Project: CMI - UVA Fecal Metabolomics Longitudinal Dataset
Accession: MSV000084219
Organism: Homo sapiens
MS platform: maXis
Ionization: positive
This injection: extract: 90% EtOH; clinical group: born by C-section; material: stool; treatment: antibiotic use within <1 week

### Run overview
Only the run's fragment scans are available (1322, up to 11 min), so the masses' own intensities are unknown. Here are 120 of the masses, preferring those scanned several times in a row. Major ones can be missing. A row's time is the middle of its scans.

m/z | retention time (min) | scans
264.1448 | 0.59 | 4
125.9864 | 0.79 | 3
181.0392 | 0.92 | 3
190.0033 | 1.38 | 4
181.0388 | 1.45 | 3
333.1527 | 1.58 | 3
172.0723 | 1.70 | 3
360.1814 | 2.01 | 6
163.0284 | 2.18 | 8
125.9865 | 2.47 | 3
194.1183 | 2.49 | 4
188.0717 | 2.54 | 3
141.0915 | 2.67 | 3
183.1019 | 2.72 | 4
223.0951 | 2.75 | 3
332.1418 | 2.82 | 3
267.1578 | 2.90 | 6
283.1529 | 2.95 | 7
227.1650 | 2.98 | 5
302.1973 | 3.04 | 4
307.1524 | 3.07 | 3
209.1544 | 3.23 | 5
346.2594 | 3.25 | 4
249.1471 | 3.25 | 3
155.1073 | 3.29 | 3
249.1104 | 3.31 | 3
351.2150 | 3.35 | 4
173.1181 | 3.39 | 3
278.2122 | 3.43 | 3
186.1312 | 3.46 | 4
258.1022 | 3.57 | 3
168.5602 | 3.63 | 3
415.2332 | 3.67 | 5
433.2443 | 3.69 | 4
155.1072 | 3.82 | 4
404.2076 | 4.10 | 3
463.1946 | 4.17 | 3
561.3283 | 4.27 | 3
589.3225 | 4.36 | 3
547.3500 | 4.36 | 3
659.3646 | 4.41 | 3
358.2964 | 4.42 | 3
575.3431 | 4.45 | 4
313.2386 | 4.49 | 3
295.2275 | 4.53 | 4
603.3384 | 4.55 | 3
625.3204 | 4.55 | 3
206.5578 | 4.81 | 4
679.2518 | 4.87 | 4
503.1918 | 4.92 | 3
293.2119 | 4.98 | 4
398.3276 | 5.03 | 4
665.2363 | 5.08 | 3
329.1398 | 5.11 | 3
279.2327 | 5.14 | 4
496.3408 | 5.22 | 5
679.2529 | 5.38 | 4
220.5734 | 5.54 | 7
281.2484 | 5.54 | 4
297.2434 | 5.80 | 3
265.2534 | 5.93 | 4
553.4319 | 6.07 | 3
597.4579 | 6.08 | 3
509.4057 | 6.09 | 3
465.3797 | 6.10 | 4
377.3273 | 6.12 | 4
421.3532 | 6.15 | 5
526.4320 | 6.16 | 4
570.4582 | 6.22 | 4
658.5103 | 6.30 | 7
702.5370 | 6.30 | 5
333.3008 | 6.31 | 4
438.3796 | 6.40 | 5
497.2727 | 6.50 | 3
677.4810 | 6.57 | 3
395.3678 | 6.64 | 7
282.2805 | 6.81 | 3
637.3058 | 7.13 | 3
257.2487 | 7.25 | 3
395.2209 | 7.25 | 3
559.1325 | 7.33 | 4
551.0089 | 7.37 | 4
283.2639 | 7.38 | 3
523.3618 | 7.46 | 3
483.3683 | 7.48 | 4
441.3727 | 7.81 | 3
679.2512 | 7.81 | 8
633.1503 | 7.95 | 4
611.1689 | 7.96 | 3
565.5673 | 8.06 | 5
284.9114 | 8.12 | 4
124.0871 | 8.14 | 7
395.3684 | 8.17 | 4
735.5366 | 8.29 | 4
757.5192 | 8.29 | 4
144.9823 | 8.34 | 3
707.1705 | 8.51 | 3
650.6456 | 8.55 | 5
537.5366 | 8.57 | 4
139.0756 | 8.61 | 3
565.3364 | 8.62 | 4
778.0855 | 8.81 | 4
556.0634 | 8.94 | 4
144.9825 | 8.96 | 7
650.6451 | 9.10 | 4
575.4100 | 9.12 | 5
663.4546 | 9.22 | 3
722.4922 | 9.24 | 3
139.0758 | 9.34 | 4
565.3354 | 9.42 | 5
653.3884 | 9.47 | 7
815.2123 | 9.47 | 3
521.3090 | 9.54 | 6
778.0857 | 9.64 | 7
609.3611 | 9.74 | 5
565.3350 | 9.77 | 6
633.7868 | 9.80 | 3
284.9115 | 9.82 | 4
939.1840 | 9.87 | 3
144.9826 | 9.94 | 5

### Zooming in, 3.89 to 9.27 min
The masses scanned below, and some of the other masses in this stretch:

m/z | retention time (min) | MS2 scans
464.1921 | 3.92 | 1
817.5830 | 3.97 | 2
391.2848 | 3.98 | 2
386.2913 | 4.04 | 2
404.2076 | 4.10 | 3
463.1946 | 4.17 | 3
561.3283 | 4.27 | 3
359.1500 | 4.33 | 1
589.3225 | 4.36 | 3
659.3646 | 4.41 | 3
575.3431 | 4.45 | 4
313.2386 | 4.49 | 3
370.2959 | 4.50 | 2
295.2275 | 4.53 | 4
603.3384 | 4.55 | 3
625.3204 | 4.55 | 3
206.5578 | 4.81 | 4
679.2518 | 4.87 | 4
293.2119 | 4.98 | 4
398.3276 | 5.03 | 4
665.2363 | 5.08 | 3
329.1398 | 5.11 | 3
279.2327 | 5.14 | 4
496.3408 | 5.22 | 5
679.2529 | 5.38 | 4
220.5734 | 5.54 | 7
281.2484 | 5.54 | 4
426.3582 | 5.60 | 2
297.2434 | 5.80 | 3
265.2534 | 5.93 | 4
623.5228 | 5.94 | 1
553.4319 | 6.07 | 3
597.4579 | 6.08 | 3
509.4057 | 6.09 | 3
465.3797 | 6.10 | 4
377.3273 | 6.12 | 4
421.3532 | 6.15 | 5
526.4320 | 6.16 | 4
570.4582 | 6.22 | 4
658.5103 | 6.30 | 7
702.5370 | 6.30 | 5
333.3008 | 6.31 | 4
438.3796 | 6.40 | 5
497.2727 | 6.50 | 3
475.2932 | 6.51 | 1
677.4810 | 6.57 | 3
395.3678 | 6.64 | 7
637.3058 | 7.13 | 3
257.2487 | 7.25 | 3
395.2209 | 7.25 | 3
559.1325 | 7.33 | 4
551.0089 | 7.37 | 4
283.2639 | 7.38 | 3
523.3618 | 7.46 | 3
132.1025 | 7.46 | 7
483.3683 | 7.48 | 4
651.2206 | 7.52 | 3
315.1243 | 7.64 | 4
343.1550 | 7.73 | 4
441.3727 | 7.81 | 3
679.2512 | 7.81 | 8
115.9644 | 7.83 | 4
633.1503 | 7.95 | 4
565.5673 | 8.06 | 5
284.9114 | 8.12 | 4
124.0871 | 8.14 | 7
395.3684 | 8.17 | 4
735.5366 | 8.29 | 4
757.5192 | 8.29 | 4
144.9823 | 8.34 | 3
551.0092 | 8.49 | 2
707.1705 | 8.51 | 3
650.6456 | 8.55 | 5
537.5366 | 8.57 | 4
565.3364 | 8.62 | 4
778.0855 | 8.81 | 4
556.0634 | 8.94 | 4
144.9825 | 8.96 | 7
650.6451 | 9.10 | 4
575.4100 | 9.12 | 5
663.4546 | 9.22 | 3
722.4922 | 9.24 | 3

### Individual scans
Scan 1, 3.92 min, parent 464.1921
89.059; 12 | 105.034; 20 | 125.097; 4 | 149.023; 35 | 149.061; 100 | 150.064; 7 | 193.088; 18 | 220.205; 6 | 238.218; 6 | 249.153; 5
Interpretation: C23H30NO9+; most likely C23H26O9 as [M+NH4]+. No structure assigned. Estimated probability 0.94. Class: Benzene and substituted derivatives.
Candidates for C23H26O9 [M+NH4]+, with the chance of each:
  O=C(OCCOCCOC(=O)c1ccccc1C(=O)OCCOCCO)c1ccccc1 (in silico), p=23%
  not listed, p=77%
Peak formulas, by exact mass:
  220.205 C15H26N+
  149.061 C9H9O2+
  149.023 C8H5O3+
  125.097 C8H13O+
  105.034 C7H5O+
  89.059 C4H9O2+

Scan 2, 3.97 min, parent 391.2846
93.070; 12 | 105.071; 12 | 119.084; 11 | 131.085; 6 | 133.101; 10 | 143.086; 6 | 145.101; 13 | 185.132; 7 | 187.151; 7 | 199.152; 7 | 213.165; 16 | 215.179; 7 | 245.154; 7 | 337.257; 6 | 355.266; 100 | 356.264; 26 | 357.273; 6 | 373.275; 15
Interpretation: Ion formula C24H39O4+; adduct and structure open. Estimated probability 1.00. Class: Steroids and steroid derivatives.
Peak formulas, by exact mass:
  373.275 C24H37O3+
  355.266 C24H35O2+
  245.154 C16H21O2+
  215.179 C16H23+
  213.165 C16H21+
  185.132 C14H17+
  145.101 C11H13+
  143.086 C11H11+
  133.101 C10H13+
  131.085 C10H11+
  105.071 C8H9+
  93.070 C7H9+

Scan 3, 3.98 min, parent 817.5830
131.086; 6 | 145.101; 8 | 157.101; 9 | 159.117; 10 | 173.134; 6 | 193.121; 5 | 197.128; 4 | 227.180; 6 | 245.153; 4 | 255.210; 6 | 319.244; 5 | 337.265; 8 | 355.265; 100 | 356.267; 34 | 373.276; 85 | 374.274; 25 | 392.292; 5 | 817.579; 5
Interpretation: Ion formula C48H81O10+; adduct and structure open. Estimated probability 1.00. Class: Steroids and steroid derivatives.
Peak formulas, by exact mass:
  817.579 C48H81O10+ precursor
  373.276 C24H37O3+
  355.265 C24H35O2+
  319.244 C24H31+
  255.210 C19H27+
  245.153 C16H21O2+
  227.180 C17H23+
  173.134 C13H17+
  159.117 C12H15+
  157.101 C12H13+
  145.101 C11H13+
  131.086 C10H11+

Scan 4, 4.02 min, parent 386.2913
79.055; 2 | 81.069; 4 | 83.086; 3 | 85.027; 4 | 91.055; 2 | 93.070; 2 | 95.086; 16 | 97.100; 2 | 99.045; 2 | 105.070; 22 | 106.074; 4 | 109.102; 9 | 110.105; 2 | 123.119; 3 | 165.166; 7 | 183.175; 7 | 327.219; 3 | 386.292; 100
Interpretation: Ion formula C21H40NO5+; adduct and structure open. Estimated probability 0.93.
Peak formulas, by exact mass:
  386.292 C21H40NO5+ precursor
  327.219 C18H31O5+
  183.175 C12H23O+
  109.102 C8H13+
  105.070 C8H9+
  99.045 C5H7O2+
  95.086 C7H11+
  93.070 C7H9+
  91.055 C7H7+
  83.086 C6H11+
  81.069 C6H9+
  79.055 C6H7+

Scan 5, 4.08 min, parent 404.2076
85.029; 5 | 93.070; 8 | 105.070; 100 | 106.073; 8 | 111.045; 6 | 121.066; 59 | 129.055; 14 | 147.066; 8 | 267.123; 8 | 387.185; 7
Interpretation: C22H30NO6+; most likely C22H26O6 as [M+NH4]+. No structure assigned. Estimated probability 0.93.
Candidates for C22H26O6 [M+NH4]+, with the chance of each:
  Cc1ccc(C2OC3COC(c4ccc(C)cc4)OC3C(C(O)CO)O2)cc1, p=47%
  Cc1ccc(C2OCC(C(O)C(O)C3COC(c4ccc(C)cc4)O3)O2)cc1, p=9%
  Cc1ccccc1C1OC2COC(c3ccccc3C)OC2C(C(O)CO)O1, p=4%
  Cc1ccc(C2OCC(C3OC(c4ccc(C)cc4)OC3C(O)CO)O2)cc1, p=3%
  not listed, p=37%
Peak formulas, by exact mass:
  267.123 C14H19O5+
  147.066 C6H11O4+
  129.055 C6H9O3+
  121.066 C8H9O+
  111.045 C6H7O2+
  105.070 C8H9+
  93.070 C7H9+
  85.029 C4H5O2+

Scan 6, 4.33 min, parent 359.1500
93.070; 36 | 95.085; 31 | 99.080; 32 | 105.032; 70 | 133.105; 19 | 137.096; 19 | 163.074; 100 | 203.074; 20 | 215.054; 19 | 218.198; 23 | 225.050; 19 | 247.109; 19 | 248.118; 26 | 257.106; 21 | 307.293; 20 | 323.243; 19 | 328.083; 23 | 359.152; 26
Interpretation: C20H23O6+; most likely C20H22O6 as [M+H]+. No structure assigned. Some main peaks are unassigned, so the spectrum may be mixed.

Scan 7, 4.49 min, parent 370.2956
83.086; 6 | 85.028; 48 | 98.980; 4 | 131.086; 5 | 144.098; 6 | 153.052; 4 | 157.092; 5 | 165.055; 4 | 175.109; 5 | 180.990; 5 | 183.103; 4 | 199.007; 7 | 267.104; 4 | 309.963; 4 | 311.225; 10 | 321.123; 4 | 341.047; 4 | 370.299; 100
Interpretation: Ion formula C21H40NO4+; adduct and structure open. Estimated probability 0.98.
Peak formulas, by exact mass:
  370.299 C21H40NO4+ precursor
  311.225 C18H31O4+
  183.103 C10H15O3+
  165.055 C9H9O3+
  131.086 C10H11+
  85.028 C4H5O2+
  83.086 C6H11+

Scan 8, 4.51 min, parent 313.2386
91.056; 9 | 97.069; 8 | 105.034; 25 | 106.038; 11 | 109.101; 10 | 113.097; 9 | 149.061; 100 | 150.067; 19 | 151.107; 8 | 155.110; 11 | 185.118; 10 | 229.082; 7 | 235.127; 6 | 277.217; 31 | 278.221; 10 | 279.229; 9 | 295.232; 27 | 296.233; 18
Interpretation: Best ion formula, uncertain: C18H33O4+. Estimated probability 0.86.
Peak formulas, by exact mass:
  277.217 C18H29O2+
  185.118 C10H17O3+
  150.067 C9H10O2+•
  149.061 C9H9O2+
  113.097 C7H13O+
  109.101 C8H13+
  105.034 C7H5O+

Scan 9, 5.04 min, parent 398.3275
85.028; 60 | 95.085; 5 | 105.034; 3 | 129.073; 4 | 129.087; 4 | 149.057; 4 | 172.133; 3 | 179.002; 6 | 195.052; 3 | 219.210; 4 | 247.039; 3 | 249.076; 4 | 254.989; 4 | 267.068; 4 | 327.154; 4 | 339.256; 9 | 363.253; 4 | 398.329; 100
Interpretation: Ion formula C23H44NO4+; adduct and structure open. Estimated probability 0.98. Class: Fatty Acyls.
Peak formulas, by exact mass:
  398.329 C23H44NO4+ precursor
  339.256 C20H35O4+
  219.210 C16H27+
  172.133 C9H18NO2+
  105.034 C7H5O+
  95.085 C7H11+
  85.028 C4H5O2+

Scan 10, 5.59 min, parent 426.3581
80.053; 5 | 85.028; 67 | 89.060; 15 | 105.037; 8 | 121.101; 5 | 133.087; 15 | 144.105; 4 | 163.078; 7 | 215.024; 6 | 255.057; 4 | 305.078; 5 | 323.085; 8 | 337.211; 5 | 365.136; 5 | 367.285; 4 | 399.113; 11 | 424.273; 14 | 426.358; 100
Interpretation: Ion formula C25H48NO4+; adduct and structure open. Estimated probability 0.99. Class: Fatty Acyls.
Peak formulas, by exact mass:
  426.358 C25H48NO4+ precursor
  367.285 C22H39O4+
  121.101 C9H13+
  85.028 C4H5O2+

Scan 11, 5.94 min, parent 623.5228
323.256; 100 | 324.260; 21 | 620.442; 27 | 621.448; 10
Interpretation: Ion formula C36H72NaO6+; adduct and structure open. Estimated probability 0.97. Class: Fatty Acyls.
Peak formulas, by exact mass:
  323.256 C18H36NaO3+

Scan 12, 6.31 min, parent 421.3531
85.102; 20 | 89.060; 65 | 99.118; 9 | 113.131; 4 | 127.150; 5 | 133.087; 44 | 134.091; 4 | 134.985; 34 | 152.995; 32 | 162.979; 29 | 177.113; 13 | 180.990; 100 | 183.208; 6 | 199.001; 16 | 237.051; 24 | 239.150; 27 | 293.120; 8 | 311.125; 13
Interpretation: C23H49O6+; most likely C23H48O6 as [M+H]+. No structure assigned. Some main peaks are unassigned, so the spectrum may be mixed.

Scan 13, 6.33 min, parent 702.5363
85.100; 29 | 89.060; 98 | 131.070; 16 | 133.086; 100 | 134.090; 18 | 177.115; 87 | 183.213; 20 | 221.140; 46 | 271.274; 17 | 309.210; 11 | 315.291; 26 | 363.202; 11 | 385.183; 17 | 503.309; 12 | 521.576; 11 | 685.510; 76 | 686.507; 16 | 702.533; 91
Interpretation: Ion formula C35H76NO12+; adduct and structure open. Estimated probability 0.98. Class: Organooxygen compounds.
Peak formulas, by exact mass:
  702.533 C35H76NO12+ precursor
  686.507 C34H72NO12+
  685.510 C35H73O12+
  503.309 C22H47O12+
  363.202 C17H31O8+
  315.291 C19H39O3+
  309.210 C21H27NO+•
  221.140 C10H21O5+
  177.115 C11H15NO+•
  133.086 C6H13O3+
  89.060 C4H9O2+

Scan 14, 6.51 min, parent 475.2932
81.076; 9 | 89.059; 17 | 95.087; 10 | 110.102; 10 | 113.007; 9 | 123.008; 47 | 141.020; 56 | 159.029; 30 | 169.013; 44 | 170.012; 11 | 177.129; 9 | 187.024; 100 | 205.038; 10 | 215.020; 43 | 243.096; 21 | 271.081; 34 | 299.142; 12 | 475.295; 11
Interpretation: By mass alone: 95.087 C7H11+.

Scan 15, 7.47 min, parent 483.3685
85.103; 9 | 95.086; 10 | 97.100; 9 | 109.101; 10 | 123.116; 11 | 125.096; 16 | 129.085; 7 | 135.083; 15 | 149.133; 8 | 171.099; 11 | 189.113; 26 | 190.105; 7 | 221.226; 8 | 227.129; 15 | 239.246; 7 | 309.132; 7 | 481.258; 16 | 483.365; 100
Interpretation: By mass alone: 149.133 C11H17+, 109.101 C8H13+, 95.086 C7H11+.

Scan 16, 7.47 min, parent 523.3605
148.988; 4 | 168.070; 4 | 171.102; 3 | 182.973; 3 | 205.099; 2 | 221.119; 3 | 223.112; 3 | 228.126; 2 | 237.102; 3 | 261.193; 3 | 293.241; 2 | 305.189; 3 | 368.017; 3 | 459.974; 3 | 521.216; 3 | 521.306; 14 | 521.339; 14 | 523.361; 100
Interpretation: Best ion formula, uncertain: C28H52NaO7+. This scan alone may not settle the call.

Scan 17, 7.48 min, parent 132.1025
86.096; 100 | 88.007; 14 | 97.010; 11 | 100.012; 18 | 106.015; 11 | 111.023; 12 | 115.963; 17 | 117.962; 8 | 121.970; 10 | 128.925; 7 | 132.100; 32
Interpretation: [M+H]+ of C6H13NO2; a weak lead is Leucine, CC(C)CC(N)C(=O)O or something close to it. Estimated probability 0.50. Class: Carboxylic acids and derivatives.
Peak formulas, by exact mass:
  86.096 C5H12N+

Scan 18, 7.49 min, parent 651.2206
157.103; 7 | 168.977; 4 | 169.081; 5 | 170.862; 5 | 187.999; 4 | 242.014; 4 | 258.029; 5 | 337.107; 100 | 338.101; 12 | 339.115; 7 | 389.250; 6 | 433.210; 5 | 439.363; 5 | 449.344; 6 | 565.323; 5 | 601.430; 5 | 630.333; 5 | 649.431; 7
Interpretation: Best ion formula, uncertain: C36H36NaO10+. Estimated probability 0.59.
Peak formulas, by exact mass:
  338.101 C16H18O8+•

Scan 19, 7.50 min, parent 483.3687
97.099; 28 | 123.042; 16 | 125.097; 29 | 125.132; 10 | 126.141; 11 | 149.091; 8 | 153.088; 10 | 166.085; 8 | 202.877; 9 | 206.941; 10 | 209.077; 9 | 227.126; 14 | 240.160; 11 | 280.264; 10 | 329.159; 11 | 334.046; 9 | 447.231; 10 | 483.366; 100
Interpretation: By mass alone: 125.097 C8H13O+.

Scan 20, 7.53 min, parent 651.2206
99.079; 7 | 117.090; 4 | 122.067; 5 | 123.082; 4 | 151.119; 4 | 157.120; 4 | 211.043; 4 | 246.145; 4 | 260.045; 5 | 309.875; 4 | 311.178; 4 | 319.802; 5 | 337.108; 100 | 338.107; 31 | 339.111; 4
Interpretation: Best ion formula, uncertain: C36H36NaO10+. Estimated probability 0.57.
Peak formulas, by exact mass:
  337.108 C20H17O5+

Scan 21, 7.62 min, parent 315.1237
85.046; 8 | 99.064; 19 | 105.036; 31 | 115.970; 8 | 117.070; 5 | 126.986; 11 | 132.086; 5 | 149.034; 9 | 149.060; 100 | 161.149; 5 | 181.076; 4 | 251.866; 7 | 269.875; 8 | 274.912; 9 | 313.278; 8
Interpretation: Likely Diethylene glycol dibenzoate, O=C(OCCOCCOC(=O)c1ccccc1)c1ccccc1 (C18H18O5, [M+H]+). Estimated probability 0.77.
Candidates for C18H18O5 [M+H]+, with the chance of each:
  Diethylene glycol dibenzoate, O=C(OCCOCCOC(=O)c1ccccc1)c1ccccc1, p=77%
  not listed, p=23%
Peak formulas, by exact mass:
  149.060 C9H9O2+
  117.070 C9H9+

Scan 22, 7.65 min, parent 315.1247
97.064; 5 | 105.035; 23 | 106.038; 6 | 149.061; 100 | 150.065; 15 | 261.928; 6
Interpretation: [M+H]+ of C18H18O5; best candidate, uncertain: Diethylene glycol dibenzoate, O=C(OCCOCCOC(=O)c1ccccc1)c1ccccc1. This scan alone may not settle the call. Estimated probability 0.52.
Candidates for C18H18O5 [M+H]+, with the chance of each:
  Diethylene glycol dibenzoate, O=C(OCCOCCOC(=O)c1ccccc1)c1ccccc1, p=52%
  not listed, p=48%
Peak formulas, by exact mass:
  149.061 C9H9O2+
  105.035 C7H5O+
  97.064 C6H9O+

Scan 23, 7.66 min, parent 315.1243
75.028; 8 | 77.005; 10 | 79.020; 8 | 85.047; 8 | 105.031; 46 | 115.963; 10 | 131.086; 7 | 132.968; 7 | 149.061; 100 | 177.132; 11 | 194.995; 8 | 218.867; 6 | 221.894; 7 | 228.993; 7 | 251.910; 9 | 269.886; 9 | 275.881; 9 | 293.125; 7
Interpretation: [M+H]+ of C18H18O5; a weak lead is Diethylene glycol dibenzoate, O=C(OCCOCCOC(=O)c1ccccc1)c1ccccc1 or something close to it. This scan alone may not settle the call. Estimated probability 0.69.
Candidates for C18H18O5 [M+H]+, with the chance of each:
  Diethylene glycol dibenzoate, O=C(OCCOCCOC(=O)c1ccccc1)c1ccccc1, p=36%
  not listed, p=64%
Peak formulas, by exact mass:
  149.061 C9H9O2+
  131.086 C10H11+

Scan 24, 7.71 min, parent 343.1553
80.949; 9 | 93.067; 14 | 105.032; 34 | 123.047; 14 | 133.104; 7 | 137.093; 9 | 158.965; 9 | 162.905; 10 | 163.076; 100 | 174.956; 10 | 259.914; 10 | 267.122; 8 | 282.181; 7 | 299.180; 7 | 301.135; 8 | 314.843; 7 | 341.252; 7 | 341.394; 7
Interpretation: [M+H]+ of C20H22O5; best candidate, uncertain: Di(propylene glycol) dibenzoate, CC(COCC(C)OC(=O)c1ccccc1)OC(=O)c1ccccc1. Estimated probability 0.52.
Candidates for C20H22O5 [M+H]+, with the chance of each:
  Di(propylene glycol) dibenzoate, CC(COCC(C)OC(=O)c1ccccc1)OC(=O)c1ccccc1, p=52%
  3-(3-benzoyloxypropoxy)propyl benzoate, O=C(OCCCOCCCOC(=O)c1ccccc1)c1ccccc1, p=7%
  2-(2-benzoyloxypropoxy)propyl benzoate, CC(COC(=O)c1ccccc1)OCC(C)OC(=O)c1ccccc1, p=6%
  not listed, p=35%
Peak formulas, by exact mass:
  267.122 C14H19O5+
  163.076 C10H11O2+

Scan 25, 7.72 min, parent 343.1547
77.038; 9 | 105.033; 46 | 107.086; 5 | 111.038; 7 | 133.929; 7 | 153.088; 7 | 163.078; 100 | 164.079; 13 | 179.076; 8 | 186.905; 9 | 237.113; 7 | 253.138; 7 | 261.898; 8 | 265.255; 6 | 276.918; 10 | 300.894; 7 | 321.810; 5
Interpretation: Ion formula C20H23O5+; adduct and structure open. This scan alone may not settle the call. Some main peaks are unassigned, so the spectrum may be mixed.

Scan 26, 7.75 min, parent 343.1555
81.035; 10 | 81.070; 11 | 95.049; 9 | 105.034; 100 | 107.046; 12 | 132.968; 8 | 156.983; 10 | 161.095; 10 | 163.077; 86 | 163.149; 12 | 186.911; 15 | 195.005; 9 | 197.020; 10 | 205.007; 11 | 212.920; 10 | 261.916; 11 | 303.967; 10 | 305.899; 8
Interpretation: Best ion formula, uncertain: C20H23O5+. Some main peaks are unassigned, so the spectrum may be mixed.

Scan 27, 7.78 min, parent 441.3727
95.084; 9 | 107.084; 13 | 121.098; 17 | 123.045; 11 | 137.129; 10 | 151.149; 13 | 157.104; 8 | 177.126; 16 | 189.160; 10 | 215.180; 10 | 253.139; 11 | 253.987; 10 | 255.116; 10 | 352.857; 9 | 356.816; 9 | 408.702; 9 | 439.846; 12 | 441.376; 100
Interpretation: Best ion formula, uncertain: C30H49O2+.

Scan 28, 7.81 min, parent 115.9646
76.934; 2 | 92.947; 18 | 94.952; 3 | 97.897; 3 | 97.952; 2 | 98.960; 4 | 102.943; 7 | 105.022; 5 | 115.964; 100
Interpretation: Likely inorganic or metal-containing ion. Estimated probability 0.80.

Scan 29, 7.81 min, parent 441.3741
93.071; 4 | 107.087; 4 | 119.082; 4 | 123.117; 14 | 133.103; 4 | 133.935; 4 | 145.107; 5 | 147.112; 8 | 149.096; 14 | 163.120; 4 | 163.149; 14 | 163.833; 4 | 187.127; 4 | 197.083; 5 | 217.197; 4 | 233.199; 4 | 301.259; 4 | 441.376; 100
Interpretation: Ion formula C30H49O2+; adduct and structure open.

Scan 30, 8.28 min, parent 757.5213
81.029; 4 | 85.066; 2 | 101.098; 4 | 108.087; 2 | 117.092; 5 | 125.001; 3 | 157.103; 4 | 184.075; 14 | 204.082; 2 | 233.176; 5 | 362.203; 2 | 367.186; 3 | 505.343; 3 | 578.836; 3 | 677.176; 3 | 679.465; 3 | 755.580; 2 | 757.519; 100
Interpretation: By mass alone: 117.092 C6H13O2+.

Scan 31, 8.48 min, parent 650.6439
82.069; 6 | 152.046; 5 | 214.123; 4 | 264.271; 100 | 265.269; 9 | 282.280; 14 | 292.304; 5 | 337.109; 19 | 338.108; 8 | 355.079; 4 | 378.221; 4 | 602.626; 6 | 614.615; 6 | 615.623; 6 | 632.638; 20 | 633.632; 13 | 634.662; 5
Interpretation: ceramide; Cer 18:1;O2/24:0; C42H83NO3; [M+H]+. Double-bond positions are not determined.
Peak formulas, by exact mass:
  632.638 C42H82NO2+
  602.626 C41H80NO+
  282.280 C18H36NO+

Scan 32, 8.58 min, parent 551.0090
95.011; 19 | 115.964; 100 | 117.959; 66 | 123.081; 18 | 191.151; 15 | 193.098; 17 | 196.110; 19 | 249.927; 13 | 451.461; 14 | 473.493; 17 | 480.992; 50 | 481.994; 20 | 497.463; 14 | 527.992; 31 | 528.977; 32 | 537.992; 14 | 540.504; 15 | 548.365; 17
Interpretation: By mass alone: 123.081 C8H11O+.

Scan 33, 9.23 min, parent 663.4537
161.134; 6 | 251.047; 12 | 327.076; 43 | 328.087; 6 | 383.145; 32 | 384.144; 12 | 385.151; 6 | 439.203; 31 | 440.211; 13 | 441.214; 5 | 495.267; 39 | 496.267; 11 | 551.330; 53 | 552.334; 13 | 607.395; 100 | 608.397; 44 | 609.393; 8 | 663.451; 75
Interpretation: Tentative: Tris(2,4-di-tert-butylphenyl)phosphate (C42H63O4P, [M+H]+), CC(C)(C)c1ccc(OP(=O)(Oc2ccc(C(C)(C)C)cc2C(C)(C)C)Oc2ccc(C(C)(C)C)cc2C(C)(C)C)c(C(C)(C)C)c1, or a close isomer. Compound class: Organic acids and derivatives / Organic phosphoric acids and derivatives.
Peak formulas, by exact mass:
  663.451 C42H64O4P+ precursor
  607.395 C38H56O4P+
  551.330 C34H48O4P+
  495.267 C30H40O4P+
  440.211 C26H33O4P+•
  439.203 C26H32O4P+

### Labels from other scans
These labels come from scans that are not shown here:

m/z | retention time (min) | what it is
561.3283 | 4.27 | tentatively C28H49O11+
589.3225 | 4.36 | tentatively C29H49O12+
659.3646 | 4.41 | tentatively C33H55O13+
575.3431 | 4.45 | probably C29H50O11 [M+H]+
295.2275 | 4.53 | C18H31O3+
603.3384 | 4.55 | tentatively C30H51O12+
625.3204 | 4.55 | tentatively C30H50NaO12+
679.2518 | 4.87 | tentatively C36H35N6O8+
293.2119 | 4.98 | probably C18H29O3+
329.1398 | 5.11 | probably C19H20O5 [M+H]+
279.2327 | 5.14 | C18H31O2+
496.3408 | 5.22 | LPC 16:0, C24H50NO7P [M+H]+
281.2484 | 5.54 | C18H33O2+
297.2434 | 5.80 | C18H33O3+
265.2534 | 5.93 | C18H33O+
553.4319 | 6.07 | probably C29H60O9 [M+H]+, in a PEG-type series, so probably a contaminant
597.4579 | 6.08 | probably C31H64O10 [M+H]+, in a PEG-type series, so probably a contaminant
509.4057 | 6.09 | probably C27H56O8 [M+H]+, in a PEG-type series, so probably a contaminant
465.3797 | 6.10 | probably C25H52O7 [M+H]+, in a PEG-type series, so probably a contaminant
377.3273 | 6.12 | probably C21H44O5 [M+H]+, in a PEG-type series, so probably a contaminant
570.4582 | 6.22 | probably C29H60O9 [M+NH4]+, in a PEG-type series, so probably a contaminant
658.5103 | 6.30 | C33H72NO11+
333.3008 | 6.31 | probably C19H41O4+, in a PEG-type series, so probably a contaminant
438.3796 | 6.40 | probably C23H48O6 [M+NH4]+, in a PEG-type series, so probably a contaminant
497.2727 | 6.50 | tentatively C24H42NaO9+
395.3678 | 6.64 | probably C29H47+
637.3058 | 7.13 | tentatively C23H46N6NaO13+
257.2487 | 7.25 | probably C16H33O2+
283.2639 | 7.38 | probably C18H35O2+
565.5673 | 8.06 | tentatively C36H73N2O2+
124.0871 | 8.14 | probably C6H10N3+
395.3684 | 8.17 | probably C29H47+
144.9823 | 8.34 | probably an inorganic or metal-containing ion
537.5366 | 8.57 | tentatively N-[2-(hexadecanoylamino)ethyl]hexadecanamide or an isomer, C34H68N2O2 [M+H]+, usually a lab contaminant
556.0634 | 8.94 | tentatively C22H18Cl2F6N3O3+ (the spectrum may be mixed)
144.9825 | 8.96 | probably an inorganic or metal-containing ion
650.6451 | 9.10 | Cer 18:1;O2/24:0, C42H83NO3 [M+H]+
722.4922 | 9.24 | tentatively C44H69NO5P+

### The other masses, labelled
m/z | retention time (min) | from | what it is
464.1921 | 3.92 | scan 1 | probably C23H26O9 [M+NH4]+
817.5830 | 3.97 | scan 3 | C48H81O10+
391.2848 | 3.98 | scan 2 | C24H39O4+
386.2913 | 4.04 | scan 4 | C21H40NO5+
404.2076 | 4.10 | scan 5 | probably C22H26O6 [M+NH4]+
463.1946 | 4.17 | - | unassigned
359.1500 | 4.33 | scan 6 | probably C20H22O6 [M+H]+ (the spectrum may be mixed)
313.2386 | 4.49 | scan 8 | tentatively C18H33O4+
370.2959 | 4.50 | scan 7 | C21H40NO4+
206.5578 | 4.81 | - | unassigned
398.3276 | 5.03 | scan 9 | C23H44NO4+
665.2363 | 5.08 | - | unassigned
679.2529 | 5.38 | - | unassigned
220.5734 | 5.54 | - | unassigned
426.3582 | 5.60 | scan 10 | C25H48NO4+
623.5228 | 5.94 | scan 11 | C36H72NaO6+
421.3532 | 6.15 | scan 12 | probably C23H48O6 [M+H]+ (the spectrum may be mixed), in a PEG-type series, so probably a contaminant
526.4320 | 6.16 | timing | probably [M+NH4]+ of the molecule that gives 509.4057 (C27H56O8), in a PEG-type series, so probably a contaminant
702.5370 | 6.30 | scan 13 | C35H76NO12+
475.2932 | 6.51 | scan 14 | unassigned
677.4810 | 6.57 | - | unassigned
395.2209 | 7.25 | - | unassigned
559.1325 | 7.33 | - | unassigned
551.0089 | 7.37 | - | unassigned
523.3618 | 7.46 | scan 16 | tentatively C28H52NaO7+
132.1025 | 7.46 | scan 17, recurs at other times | tentatively Leucine or an isomer, C6H13NO2 [M+H]+ (perhaps background, or a peak's tail)
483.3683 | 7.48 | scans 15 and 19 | unassigned
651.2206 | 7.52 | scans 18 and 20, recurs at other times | tentatively C36H36NaO10+ (perhaps background, or a peak's tail)
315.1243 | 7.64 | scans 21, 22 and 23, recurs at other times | likely Diethylene glycol dibenzoate, C18H18O5 [M+H]+, usually a lab contaminant (perhaps background, or a peak's tail)
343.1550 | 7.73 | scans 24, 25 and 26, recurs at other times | tentatively Di(propylene glycol) dibenzoate, C20H22O5 [M+H]+, usually a lab contaminant (perhaps background, or a peak's tail)
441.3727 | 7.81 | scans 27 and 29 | tentatively C30H49O2+
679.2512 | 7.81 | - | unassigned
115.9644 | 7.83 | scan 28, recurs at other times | probably an inorganic or metal-containing ion (perhaps background, or a peak's tail)
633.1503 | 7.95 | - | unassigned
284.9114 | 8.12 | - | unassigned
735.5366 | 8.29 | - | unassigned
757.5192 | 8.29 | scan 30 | unassigned
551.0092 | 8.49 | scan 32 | unassigned
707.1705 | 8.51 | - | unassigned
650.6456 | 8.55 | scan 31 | Cer 18:1;O2/24:0, C42H83NO3 [M+H]+
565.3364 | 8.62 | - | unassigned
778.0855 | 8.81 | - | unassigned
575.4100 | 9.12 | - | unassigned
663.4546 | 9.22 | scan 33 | tentatively Tris(2,4-di-tert-butylphenyl)phosphate or an isomer, C42H63O4P [M+H]+, usually a lab contaminant

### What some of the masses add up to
- At 6.09 min, 2 masses probably come from one molecule, C27H56O8, in a PEG-type series, so probably a contaminant: 509.4057 [M+H]+ and 526.4320 [M+NH4]+.